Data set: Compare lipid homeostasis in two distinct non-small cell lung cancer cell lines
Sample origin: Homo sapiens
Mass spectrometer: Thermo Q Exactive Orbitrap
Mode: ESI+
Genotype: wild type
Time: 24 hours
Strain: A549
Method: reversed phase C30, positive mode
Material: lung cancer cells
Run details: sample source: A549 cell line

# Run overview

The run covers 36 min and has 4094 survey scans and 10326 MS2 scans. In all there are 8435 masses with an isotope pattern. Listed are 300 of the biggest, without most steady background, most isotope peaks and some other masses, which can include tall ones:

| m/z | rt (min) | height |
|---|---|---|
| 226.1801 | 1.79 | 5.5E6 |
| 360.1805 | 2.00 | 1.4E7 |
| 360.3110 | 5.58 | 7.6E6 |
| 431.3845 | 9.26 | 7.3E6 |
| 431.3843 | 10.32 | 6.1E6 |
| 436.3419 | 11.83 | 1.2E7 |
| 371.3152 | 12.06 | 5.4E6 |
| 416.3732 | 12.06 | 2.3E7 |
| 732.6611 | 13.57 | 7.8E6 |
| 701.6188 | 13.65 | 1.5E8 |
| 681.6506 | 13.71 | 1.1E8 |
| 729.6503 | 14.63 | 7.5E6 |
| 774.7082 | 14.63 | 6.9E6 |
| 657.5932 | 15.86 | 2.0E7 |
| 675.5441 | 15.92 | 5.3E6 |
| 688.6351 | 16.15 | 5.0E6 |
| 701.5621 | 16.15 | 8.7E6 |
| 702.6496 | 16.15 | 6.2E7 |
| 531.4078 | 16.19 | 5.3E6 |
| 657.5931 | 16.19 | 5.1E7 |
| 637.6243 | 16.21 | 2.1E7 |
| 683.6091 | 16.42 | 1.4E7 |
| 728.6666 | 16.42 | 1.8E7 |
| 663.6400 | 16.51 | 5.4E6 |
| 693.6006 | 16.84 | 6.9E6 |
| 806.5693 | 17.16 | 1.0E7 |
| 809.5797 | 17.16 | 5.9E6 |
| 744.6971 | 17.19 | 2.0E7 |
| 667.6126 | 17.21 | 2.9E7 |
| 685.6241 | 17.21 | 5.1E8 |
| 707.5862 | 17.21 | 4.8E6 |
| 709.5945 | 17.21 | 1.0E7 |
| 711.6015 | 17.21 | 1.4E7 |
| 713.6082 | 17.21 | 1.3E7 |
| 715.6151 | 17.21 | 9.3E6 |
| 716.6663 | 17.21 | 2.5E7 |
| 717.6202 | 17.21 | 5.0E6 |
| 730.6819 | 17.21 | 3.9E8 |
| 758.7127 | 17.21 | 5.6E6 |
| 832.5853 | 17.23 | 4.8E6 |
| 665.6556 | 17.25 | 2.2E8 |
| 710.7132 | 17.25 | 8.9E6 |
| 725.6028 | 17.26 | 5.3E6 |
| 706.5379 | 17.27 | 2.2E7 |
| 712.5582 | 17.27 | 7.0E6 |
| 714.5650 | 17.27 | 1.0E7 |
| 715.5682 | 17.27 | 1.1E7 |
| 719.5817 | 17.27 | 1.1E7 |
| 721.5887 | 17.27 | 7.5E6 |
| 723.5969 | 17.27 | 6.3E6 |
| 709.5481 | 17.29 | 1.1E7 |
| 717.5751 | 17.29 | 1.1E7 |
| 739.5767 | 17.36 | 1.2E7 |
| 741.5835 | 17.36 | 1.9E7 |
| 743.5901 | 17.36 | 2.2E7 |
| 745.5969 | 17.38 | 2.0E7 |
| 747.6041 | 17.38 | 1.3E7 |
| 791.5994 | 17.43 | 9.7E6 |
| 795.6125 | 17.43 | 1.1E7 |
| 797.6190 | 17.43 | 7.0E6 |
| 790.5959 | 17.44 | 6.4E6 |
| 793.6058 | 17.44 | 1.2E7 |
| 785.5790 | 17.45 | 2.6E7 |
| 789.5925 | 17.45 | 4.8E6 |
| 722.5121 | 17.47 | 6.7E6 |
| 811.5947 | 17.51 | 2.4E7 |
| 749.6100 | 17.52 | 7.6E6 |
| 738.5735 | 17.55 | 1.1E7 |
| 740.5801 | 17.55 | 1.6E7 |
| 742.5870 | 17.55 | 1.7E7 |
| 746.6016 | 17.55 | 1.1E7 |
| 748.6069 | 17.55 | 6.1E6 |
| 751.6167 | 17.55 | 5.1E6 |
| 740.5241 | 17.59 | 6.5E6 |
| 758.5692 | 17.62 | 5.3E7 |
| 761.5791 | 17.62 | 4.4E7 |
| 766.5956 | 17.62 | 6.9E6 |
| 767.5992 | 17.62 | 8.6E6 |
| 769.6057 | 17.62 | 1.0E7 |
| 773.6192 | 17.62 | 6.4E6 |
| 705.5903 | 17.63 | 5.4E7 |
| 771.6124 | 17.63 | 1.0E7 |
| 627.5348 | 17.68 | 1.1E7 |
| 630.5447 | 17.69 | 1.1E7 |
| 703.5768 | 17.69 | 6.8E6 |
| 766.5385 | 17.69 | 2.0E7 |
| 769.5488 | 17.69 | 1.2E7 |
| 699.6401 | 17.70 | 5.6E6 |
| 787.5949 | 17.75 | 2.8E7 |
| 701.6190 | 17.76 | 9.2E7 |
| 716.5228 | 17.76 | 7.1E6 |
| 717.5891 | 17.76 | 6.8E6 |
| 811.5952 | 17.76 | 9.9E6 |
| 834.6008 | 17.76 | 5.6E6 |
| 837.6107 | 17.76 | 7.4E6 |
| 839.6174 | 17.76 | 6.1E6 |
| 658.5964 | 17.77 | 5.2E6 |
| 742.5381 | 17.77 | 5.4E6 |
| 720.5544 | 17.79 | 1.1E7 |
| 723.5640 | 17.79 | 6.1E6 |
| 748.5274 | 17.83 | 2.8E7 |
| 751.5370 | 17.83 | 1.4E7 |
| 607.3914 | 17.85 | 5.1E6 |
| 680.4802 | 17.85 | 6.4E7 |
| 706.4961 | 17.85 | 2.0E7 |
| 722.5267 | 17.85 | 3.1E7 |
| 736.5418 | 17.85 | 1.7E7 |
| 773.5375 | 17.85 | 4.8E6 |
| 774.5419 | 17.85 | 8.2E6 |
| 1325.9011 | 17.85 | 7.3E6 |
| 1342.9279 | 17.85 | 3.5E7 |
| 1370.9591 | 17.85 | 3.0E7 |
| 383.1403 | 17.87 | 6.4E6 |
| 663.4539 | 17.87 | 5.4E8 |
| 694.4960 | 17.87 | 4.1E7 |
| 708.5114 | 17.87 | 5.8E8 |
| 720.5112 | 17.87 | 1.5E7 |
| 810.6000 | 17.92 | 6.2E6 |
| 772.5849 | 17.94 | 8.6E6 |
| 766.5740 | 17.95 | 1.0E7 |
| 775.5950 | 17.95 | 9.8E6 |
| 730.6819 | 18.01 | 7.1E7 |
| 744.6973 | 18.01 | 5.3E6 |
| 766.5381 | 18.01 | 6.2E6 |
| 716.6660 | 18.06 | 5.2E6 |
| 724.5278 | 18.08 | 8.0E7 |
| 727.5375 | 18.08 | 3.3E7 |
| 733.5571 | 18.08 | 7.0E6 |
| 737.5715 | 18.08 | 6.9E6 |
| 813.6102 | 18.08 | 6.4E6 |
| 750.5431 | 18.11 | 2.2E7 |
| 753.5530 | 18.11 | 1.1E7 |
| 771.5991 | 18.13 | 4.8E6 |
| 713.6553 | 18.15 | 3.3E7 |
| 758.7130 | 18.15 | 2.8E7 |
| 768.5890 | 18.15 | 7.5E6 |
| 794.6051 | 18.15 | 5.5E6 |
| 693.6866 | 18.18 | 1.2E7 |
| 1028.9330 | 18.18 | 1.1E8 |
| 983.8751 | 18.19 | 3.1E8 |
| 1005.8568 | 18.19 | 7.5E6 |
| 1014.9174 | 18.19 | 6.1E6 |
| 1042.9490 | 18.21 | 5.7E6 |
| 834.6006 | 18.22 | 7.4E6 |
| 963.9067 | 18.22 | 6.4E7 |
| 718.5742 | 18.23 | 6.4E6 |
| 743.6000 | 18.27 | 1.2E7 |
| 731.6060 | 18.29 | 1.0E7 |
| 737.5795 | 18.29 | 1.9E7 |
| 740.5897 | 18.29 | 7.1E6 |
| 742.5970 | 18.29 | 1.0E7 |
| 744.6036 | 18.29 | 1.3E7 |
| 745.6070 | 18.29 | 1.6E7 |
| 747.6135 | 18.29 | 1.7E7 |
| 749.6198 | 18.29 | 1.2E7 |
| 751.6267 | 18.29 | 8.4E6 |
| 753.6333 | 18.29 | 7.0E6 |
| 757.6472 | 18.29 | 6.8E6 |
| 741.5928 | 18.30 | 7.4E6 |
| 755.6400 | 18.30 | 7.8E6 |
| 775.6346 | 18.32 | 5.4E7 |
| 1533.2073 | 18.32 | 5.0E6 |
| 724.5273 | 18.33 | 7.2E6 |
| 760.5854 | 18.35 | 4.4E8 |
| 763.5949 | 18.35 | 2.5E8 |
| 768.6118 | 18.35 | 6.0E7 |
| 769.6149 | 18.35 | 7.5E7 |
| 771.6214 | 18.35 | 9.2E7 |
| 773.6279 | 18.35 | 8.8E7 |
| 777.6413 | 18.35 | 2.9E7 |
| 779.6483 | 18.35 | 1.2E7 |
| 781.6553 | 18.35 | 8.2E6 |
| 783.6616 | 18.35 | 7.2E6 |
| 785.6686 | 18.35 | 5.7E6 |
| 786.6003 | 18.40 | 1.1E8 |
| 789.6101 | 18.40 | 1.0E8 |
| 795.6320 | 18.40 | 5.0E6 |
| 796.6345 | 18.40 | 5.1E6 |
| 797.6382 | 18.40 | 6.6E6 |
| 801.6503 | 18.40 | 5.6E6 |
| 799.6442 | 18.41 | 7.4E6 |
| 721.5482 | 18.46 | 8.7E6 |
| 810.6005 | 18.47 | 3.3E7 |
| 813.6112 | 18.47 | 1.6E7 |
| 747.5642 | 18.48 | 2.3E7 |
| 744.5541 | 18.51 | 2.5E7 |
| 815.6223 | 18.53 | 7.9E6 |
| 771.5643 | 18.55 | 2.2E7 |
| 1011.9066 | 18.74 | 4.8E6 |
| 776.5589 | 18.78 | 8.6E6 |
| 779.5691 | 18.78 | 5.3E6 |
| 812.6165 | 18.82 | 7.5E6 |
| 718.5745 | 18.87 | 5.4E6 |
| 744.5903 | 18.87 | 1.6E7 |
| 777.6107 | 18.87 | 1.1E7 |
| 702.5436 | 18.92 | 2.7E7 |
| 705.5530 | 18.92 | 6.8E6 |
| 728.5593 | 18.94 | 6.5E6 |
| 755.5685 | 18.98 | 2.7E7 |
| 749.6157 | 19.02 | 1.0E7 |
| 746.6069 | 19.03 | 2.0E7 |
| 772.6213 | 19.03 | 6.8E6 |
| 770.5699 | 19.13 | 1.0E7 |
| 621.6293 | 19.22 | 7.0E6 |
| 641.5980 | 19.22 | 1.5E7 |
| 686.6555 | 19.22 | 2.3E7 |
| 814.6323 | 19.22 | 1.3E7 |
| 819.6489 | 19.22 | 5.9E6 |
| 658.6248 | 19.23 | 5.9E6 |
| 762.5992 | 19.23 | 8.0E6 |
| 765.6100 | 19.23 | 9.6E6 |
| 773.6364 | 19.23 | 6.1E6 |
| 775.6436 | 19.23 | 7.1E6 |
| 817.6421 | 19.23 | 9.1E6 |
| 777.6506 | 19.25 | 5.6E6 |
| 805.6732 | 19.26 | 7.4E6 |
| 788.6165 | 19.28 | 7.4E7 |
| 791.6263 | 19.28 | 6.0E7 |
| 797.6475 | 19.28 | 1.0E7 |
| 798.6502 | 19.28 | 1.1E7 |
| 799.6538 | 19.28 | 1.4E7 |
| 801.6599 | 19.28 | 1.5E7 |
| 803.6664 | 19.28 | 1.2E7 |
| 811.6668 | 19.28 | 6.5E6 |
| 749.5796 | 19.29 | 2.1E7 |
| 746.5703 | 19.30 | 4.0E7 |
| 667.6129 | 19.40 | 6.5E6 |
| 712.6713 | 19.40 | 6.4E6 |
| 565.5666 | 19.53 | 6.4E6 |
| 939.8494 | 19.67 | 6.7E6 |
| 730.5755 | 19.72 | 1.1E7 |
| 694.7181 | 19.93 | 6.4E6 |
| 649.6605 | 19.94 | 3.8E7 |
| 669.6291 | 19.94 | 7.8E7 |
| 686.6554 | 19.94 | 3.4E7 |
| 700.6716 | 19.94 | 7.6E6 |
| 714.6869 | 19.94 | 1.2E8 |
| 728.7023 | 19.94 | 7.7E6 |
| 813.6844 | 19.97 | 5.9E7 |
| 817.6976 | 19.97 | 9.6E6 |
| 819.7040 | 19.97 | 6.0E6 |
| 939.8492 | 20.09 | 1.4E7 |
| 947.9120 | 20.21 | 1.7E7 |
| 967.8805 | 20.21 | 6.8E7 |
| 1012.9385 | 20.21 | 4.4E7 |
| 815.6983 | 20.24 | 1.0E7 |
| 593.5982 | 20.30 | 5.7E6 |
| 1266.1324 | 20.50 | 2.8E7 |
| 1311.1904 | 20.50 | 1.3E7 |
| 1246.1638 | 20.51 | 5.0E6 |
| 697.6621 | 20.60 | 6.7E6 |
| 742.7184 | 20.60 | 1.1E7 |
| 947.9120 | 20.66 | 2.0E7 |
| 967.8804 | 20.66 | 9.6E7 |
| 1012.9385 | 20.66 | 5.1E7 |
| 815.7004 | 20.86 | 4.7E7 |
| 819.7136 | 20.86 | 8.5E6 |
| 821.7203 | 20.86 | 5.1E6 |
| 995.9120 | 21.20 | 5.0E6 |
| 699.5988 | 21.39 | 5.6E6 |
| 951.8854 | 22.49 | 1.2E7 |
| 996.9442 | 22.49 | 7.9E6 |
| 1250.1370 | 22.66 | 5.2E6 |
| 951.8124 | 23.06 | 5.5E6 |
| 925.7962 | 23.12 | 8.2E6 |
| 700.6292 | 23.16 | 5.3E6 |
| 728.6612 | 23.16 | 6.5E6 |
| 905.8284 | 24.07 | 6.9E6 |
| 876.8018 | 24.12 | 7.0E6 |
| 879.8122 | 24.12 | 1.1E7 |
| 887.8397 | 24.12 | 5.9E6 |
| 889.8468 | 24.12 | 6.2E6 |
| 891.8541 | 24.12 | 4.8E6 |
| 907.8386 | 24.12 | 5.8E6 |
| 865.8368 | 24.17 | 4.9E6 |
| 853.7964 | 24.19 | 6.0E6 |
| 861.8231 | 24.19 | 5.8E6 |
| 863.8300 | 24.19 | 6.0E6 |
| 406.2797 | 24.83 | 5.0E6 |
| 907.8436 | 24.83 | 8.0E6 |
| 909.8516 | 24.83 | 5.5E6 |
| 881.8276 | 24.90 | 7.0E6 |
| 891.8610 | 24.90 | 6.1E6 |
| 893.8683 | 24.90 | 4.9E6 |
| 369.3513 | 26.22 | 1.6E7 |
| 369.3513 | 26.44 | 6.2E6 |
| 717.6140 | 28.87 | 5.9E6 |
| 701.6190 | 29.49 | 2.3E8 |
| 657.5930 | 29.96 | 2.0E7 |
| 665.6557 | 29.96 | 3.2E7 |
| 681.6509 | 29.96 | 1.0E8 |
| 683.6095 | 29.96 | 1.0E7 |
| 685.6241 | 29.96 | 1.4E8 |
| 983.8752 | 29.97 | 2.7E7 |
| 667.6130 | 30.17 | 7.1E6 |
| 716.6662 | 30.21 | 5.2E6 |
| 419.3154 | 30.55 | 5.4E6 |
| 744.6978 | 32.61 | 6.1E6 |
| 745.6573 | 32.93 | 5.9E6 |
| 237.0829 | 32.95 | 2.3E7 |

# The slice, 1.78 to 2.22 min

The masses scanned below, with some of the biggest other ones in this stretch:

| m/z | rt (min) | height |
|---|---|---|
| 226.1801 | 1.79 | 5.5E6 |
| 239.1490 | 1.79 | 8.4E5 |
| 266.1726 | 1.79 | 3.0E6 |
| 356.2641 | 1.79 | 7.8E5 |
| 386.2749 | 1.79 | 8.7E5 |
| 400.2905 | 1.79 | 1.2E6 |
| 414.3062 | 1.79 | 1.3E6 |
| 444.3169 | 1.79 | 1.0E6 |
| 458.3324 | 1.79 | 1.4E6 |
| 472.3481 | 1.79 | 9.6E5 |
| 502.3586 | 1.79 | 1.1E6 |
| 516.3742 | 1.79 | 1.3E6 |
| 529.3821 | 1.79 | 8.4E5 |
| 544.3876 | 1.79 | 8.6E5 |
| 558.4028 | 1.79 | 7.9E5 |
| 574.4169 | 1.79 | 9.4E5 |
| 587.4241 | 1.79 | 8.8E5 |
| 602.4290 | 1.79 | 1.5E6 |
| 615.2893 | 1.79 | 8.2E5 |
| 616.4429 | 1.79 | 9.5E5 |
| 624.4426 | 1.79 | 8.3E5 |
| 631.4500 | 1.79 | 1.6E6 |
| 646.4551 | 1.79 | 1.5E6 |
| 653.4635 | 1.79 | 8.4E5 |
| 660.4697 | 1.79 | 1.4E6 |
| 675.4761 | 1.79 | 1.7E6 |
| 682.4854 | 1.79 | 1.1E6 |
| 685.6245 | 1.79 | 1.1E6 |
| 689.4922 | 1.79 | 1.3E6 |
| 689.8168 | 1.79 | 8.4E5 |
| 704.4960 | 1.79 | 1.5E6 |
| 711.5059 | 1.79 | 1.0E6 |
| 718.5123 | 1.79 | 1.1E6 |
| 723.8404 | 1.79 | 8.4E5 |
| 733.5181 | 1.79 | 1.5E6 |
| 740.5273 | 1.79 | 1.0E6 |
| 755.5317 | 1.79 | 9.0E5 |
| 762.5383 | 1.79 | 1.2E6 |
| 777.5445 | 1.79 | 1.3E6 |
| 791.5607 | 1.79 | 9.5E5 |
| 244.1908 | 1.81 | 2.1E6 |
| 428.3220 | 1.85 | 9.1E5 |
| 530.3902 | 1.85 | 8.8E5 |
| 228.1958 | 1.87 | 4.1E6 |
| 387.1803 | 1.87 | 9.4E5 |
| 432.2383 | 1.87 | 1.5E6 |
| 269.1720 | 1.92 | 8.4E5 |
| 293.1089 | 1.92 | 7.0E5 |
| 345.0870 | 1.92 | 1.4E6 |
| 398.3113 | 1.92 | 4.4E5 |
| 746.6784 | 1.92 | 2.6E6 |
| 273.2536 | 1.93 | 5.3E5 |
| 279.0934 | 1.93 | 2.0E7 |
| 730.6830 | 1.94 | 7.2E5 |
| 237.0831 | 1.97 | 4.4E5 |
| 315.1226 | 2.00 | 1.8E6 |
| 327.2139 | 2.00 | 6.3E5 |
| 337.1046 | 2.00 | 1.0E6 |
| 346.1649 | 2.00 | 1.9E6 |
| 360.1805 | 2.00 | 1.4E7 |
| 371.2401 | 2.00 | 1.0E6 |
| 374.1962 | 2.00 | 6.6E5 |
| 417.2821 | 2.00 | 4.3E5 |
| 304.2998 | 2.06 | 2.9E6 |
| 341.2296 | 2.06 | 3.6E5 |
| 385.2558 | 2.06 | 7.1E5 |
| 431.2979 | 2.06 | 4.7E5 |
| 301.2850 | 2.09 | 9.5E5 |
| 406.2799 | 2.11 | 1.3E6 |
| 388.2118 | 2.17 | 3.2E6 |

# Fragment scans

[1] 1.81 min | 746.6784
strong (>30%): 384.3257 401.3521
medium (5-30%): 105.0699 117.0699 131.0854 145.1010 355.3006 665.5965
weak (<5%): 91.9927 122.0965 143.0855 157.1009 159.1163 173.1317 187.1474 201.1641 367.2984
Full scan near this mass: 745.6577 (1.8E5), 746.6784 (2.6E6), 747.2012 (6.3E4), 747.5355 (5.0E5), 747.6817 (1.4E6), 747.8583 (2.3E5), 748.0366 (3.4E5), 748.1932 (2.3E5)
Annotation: By mass alone: 145.1010 C11H13+, 131.0854 C10H11+, 117.0699 C9H9+, 105.0699 C8H9+. Candidate ion formulas, none certain: C44H93NO5P+, score 0.18. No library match.

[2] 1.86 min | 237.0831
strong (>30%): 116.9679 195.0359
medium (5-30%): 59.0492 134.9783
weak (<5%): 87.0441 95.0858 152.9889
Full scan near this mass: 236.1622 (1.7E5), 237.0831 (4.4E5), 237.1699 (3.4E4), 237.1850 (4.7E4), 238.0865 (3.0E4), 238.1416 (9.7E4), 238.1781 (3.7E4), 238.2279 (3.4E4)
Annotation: Reads as inorganic or metal-containing ion.

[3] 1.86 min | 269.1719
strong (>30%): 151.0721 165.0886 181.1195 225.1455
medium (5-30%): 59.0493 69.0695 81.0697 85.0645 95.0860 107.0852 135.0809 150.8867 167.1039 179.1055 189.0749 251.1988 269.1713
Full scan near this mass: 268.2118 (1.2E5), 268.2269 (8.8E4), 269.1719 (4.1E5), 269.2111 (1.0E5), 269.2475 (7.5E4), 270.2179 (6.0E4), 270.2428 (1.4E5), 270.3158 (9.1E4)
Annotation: By mass alone: 69.0695 C5H9+, 59.0493 C3H7O+. Candidate ion formulas, none certain: C13H26NaO4+, score 0.12. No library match.

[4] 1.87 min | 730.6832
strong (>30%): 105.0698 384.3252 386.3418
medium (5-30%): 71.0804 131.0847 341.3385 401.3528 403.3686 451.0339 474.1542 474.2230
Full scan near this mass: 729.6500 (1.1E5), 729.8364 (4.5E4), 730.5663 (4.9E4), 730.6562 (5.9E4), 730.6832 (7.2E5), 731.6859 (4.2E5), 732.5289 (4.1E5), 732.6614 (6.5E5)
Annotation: By mass alone: 131.0847 C10H11+, 105.0698 C8H9+. No formula scored well. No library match.

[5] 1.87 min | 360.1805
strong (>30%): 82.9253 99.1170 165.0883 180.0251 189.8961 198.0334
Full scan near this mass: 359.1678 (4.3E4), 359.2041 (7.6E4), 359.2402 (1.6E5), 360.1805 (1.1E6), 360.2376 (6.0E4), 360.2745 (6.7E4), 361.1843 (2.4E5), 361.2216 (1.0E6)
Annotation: Ion formula probably C20H26NO5+. This scan alone may not settle the call. Some main peaks are unassigned, so the spectrum may be mixed.

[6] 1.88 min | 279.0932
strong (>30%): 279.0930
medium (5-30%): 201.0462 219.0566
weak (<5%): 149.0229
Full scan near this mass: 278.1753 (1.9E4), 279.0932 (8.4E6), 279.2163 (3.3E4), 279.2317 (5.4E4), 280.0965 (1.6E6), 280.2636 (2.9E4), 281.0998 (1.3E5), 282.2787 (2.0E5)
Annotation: Losses from the precursor: C6H6 to 201.0462. Ion formula probably C18H16OP+.

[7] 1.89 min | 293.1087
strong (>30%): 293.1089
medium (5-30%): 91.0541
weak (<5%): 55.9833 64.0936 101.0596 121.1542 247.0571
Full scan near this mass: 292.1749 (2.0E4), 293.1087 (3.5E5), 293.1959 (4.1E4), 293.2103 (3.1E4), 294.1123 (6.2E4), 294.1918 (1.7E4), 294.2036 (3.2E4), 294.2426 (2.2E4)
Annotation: Ion formula probably C19H18OP+. This scan alone may not settle the call.

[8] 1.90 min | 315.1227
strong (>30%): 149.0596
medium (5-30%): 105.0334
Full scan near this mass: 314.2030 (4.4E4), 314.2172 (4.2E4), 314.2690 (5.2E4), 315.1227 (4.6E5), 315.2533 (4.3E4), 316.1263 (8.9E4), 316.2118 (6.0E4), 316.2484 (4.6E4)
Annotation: Peaks explained: 149.0596 C9H9O2+, 105.0334 C7H5O+. [M+H]+ of C18H18O5, probably Diethylene glycol dibenzoate, O=C(OCCOCCOC(=O)c1ccccc1)c1ccccc1.
Candidates for C18H18O5 [M+H]+, with the chance of each: Diethylene glycol dibenzoate, O=C(OCCOCCOC(=O)c1ccccc1)c1ccccc1 (0.71); other (0.29)

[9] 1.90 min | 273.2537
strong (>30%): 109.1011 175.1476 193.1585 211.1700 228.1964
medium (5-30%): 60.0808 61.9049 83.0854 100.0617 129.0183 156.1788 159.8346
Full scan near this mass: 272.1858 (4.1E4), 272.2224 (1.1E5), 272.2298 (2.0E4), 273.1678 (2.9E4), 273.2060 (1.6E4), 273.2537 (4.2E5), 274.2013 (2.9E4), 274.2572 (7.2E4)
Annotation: Losses from the precursor: C2H7N to 228.1964. Ion formula probably C15H33N2O2+. This ion alone may not settle the call. Some main peaks are unassigned, so the spectrum may be mixed.

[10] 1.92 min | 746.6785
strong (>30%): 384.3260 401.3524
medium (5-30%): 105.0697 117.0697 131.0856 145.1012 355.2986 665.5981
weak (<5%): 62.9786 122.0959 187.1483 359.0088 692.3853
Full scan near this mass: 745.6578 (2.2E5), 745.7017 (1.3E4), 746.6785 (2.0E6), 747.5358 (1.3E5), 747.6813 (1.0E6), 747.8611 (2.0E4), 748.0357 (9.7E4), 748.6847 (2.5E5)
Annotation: By mass alone: 145.1012 C11H13+, 131.0856 C10H11+, 117.0697 C9H9+, 105.0697 C8H9+. Candidate ion formulas, none certain: C44H93NO5P+, score 0.42. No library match.

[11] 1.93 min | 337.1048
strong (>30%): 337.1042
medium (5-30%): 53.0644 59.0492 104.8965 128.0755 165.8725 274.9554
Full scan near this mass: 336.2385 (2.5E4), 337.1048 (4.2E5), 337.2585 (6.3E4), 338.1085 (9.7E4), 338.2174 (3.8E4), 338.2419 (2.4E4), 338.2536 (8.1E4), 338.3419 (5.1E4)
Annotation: Appears at about the same time as scan 8, and the two masses fit one molecule, C18H18O5, as [M+H]+ there and [M+Na]+ here. So this ion is probably C18H18NaO5+.

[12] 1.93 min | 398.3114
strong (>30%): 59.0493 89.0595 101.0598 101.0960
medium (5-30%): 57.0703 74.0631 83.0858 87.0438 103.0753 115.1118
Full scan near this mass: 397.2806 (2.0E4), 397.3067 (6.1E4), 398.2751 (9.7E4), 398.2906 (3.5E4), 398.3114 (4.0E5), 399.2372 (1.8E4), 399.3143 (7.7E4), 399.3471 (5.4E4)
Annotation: Likely formula C19H40O7 ([M+NH4]+, ion C19H44NO7+).

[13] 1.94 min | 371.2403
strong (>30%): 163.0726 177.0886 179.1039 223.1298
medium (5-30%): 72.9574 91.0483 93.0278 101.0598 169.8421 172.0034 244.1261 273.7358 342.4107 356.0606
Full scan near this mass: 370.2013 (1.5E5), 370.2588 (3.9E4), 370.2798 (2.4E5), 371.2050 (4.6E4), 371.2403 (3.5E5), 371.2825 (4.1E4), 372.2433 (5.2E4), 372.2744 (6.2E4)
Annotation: By mass alone: 101.0598 C5H9O2+. Candidate ion formulas, none certain: C18H36NaO6+, score 0.09. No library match.

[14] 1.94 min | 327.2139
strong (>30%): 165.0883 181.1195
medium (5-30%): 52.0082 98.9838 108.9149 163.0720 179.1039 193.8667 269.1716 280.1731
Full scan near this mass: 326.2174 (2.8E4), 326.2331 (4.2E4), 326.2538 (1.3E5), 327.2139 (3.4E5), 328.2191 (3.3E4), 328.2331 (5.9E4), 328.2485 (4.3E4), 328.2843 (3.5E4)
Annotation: Candidate ion formulas, none certain: C16H32NaO5+, score 0.10. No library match.

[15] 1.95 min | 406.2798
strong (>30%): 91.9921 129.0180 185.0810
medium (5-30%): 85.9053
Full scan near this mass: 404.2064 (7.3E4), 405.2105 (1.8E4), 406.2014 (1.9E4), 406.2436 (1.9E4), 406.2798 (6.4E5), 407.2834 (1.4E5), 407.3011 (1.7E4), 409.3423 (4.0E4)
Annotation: Likely formula C20H36O7 ([M+NH4]+, ion C20H40NO7+). Class: Carboxylic acids and derivatives. This scan alone may not settle the call.
Candidates for C20H36O7 [M+NH4]+, with the chance of each: CCCCCCOC(=O)C(O)(CC(=O)OCCCC)CC(=O)OCCCC (0.25); CCCCCCOC(=O)CC(O)(CC(=O)OCCCC)C(=O)OCCCC (in silico) (0.13); tributyl 2-ethoxypropane-1,2,3-tricarboxylate, CCCCOC(=O)CC(CC(=O)OCCCC)(OCC)C(=O)OCCCC (0.03); other (0.59)

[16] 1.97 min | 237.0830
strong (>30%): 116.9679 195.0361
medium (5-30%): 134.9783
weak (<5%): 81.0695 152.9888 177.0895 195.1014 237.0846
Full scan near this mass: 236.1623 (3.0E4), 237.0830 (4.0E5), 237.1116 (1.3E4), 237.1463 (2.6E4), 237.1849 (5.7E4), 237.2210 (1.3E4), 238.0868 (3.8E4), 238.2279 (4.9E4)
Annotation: Reads as inorganic or metal-containing ion.

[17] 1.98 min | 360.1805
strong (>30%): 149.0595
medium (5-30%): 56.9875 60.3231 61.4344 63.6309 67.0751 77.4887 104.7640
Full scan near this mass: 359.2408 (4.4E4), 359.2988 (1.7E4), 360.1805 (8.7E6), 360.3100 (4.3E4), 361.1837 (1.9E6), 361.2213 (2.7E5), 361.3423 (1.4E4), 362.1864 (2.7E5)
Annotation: Ion formula probably C20H26NO5+.

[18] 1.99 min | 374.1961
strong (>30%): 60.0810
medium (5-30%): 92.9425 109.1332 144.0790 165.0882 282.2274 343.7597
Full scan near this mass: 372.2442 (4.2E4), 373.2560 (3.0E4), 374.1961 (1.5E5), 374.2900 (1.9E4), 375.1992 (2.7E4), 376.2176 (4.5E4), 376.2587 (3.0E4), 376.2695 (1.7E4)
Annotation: Composition C21H28NO5+; not identified further. This scan alone may not settle the call.

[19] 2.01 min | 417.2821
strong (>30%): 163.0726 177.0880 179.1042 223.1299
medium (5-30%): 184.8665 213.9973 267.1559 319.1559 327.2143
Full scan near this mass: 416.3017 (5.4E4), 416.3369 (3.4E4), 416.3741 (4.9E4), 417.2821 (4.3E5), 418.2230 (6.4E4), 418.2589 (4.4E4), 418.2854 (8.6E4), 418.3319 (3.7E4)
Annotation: No formula scored well. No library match.

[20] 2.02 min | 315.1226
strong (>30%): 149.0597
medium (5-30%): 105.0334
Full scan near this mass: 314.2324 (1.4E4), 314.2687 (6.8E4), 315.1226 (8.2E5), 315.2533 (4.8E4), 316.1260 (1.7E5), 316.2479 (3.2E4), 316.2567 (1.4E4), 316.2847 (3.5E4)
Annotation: Tentatively Diethylene glycol dibenzoate, O=C(OCCOCCOC(=O)c1ccccc1)c1ccccc1 (C18H18O5, [M+H]+).
Candidates for C18H18O5 [M+H]+, with the chance of each: Diethylene glycol dibenzoate, O=C(OCCOCCOC(=O)c1ccccc1)c1ccccc1 (0.67); other (0.33)

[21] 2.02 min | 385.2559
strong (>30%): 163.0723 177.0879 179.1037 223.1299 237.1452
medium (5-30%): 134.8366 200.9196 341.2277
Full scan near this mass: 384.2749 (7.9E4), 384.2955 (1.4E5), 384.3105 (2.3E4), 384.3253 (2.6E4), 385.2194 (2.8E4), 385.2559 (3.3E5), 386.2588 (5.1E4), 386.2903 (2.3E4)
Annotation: Candidate ion formulas, none certain: C19H38NaO6+, score 0.17. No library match.

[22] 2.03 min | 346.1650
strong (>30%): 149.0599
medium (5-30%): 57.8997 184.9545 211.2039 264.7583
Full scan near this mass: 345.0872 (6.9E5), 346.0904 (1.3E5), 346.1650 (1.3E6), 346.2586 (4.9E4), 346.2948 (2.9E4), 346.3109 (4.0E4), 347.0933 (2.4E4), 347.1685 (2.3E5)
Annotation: Ion formula probably C19H24NO5+.

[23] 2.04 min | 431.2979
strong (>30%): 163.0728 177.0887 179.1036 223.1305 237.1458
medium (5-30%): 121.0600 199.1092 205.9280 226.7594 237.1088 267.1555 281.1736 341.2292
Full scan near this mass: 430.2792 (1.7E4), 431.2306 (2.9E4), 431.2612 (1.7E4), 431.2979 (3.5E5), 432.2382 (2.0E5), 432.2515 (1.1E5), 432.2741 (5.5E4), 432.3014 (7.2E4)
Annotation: No formula scored well. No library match.

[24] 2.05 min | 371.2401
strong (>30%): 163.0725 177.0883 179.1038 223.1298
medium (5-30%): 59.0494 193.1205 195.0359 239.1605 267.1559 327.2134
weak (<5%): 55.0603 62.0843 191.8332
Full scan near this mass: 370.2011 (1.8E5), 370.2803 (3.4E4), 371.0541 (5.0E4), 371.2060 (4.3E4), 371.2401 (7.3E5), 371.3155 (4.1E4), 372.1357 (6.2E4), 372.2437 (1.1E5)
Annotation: By mass alone: 59.0494 C3H7O+. Candidate ion formulas, none certain: C18H36NaO6+, score 0.19. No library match.

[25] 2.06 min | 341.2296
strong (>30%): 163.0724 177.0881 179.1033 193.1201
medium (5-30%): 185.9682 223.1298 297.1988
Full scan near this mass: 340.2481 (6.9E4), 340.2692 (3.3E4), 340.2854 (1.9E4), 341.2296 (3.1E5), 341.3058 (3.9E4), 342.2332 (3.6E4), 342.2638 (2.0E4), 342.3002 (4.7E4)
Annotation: No formula scored well. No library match.

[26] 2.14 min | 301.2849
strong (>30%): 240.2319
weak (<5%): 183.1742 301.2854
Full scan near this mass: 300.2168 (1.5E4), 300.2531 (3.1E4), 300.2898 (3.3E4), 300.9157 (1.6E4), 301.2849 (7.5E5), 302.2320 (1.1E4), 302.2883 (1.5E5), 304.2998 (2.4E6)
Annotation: [M+H]+ of C17H36N2O2; probably lauramidopropyl dimethylamine oxide, CCCCCCCCCCCC(=O)NCCC[N+](C)(C)[O-] or a near isomer. Class: Fatty Acyls.

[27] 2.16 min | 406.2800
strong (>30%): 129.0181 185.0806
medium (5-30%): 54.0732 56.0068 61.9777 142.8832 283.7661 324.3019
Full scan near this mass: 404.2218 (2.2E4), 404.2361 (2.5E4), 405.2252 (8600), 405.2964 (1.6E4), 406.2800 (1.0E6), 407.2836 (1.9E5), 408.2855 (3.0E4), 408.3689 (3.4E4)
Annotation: Likely formula C20H36O7 ([M+NH4]+, ion C20H40NO7+). Class: Carboxylic acids and derivatives. This scan alone may not settle the call.
Candidates for C20H36O7 [M+NH4]+, with the chance of each: CCCCCCOC(=O)C(O)(CC(=O)OCCCC)CC(=O)OCCCC (0.25); CCCCCCOC(=O)CC(O)(CC(=O)OCCCC)C(=O)OCCCC (in silico) (0.13); tributyl 2-ethoxypropane-1,2,3-tricarboxylate, CCCCOC(=O)CC(CC(=O)OCCCC)(OCC)C(=O)OCCCC (0.03); other (0.59)

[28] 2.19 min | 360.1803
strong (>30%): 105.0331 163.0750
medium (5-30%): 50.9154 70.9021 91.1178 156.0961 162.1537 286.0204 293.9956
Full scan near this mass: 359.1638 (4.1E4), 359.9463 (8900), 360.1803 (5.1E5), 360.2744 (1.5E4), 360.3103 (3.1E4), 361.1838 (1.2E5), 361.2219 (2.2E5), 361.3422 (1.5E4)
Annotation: Peaks explained: 163.0750 C10H11O2+, 105.0331 C7H5O+. Ion formula probably C20H26NO5+.
Candidates for C20H22O5 [M+NH4]+, with the chance of each: Di(propylene glycol) dibenzoate, CC(COCC(C)OC(=O)c1ccccc1)OC(=O)c1ccccc1 (0.44); 2-(2-benzoyloxypropoxy)propyl benzoate, CC(COC(=O)c1ccccc1)OCC(C)OC(=O)c1ccccc1 (0.05); 3-(2-benzoyloxypropoxy)propyl benzoate, CC(COCCCOC(=O)c1ccccc1)OC(=O)c1ccccc1 (0.03); other (0.48)

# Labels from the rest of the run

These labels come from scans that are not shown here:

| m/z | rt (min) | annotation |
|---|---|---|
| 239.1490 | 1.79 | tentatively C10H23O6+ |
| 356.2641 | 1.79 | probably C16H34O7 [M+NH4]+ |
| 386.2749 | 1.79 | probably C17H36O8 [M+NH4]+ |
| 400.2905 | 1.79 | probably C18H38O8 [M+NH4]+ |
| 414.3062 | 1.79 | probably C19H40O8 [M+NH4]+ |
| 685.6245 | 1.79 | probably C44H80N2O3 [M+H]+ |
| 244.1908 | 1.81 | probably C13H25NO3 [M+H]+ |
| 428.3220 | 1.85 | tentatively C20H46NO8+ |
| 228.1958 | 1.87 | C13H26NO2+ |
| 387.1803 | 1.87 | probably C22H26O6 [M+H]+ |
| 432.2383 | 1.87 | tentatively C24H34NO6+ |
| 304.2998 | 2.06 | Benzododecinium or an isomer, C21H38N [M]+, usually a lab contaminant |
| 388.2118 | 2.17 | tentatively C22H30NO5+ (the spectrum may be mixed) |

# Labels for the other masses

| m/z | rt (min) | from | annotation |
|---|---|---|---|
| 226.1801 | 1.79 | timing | probably [M+H-H2O]+ of the molecule that gives 244.1908 (C13H25NO3) |
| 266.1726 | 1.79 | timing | probably [M+Na]+ of the molecule that gives 244.1908 (C13H25NO3) |
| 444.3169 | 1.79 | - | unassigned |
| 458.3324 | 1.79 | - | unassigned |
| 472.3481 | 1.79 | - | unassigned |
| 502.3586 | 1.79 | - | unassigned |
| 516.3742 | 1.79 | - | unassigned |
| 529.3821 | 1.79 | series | likely a PEG-type polymer or detergent, in a series with steps of C2H4O |
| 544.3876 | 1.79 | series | likely a PEG-type polymer or detergent, in a series with steps of C2H4O |
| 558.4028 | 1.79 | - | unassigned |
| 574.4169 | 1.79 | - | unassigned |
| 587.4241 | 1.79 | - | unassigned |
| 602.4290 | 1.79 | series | likely a PEG-type polymer or detergent, in a series with steps of C2H4O |
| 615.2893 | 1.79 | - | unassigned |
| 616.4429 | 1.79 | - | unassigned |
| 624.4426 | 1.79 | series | likely a PEG-type polymer or detergent, in a series with steps of C2H4O |
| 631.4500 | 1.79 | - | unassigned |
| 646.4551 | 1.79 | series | likely a PEG-type polymer or detergent, in a series with steps of C2H4O |
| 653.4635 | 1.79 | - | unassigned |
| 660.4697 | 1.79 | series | likely a PEG-type polymer or detergent, in a series with steps of C2H4O |
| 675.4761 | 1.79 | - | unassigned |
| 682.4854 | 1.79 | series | likely a PEG-type polymer or detergent, in a series with steps of C2H4O |
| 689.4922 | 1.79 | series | likely a PEG-type polymer or detergent, in a series with steps of C2H4O |
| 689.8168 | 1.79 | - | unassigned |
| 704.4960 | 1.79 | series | likely a PEG-type polymer or detergent, in a series with steps of C2H4O |
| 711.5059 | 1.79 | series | likely a PEG-type polymer or detergent, in a series with steps of C2H4O |
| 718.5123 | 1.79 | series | likely a PEG-type polymer or detergent, in a series with steps of C2H4O |
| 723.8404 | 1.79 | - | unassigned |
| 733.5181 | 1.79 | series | likely a PEG-type polymer or detergent, in a series with steps of C2H4O |
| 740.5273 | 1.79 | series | likely a PEG-type polymer or detergent, in a series with steps of C2H4O |
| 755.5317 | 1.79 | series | likely a PEG-type polymer or detergent, in a series with steps of C2H4O |
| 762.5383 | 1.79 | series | likely a PEG-type polymer or detergent, in a series with steps of C2H4O |
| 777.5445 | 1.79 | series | likely a PEG-type polymer or detergent, in a series with steps of C2H4O |
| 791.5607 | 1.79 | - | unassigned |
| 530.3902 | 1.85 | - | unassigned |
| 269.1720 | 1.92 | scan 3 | unassigned |
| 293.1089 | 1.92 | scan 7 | tentatively C19H18OP+ |
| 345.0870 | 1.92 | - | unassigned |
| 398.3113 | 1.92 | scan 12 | probably C19H40O7 [M+NH4]+ |
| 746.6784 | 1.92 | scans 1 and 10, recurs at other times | unassigned (perhaps background, or a peak's tail) |
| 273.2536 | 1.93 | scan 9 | tentatively C15H33N2O2+ (the spectrum may be mixed) |
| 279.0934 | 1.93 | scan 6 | tentatively C18H16OP+ |
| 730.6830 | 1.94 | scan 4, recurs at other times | unassigned (perhaps background, or a peak's tail) |
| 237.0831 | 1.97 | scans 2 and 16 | probably an inorganic or metal-containing ion |
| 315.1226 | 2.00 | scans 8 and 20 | likely Diethylene glycol dibenzoate, C18H18O5 [M+H]+, usually a lab contaminant |
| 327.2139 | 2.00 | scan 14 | unassigned |
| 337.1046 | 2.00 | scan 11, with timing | probably [M+Na]+ of the molecule that gives 315.1226 (likely Diethylene glycol dibenzoate), usually a lab contaminant |
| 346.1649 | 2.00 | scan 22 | tentatively C19H24NO5+ |
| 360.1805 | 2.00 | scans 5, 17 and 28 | tentatively C20H26NO5+ (the spectrum may be mixed) |
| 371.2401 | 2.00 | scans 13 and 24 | unassigned |
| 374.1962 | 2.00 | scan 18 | probably C21H28NO5+ |
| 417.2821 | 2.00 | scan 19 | unassigned |
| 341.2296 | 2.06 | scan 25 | unassigned |
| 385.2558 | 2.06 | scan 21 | unassigned |
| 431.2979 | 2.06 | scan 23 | unassigned |
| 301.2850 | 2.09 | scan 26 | likely lauramidopropyl dimethylamine oxide or an isomer, C17H36N2O2 [M+H]+, usually a lab contaminant |
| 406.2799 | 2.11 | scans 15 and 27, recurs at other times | probably C20H36O7 [M+NH4]+ (perhaps background, or a peak's tail) |

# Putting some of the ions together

- At 1.81 min, 3 masses probably come from one molecule, C13H25NO3: 244.1908 [M+H]+, 266.1726 [M+Na]+ and 226.1801 [M+H-H2O]+.
- At 2.00 min, 2 masses probably come from one molecule, likely Diethylene glycol dibenzoate (C18H18O5), usually a lab contaminant: 315.1226 [M+H]+ and 337.1046 [M+Na]+.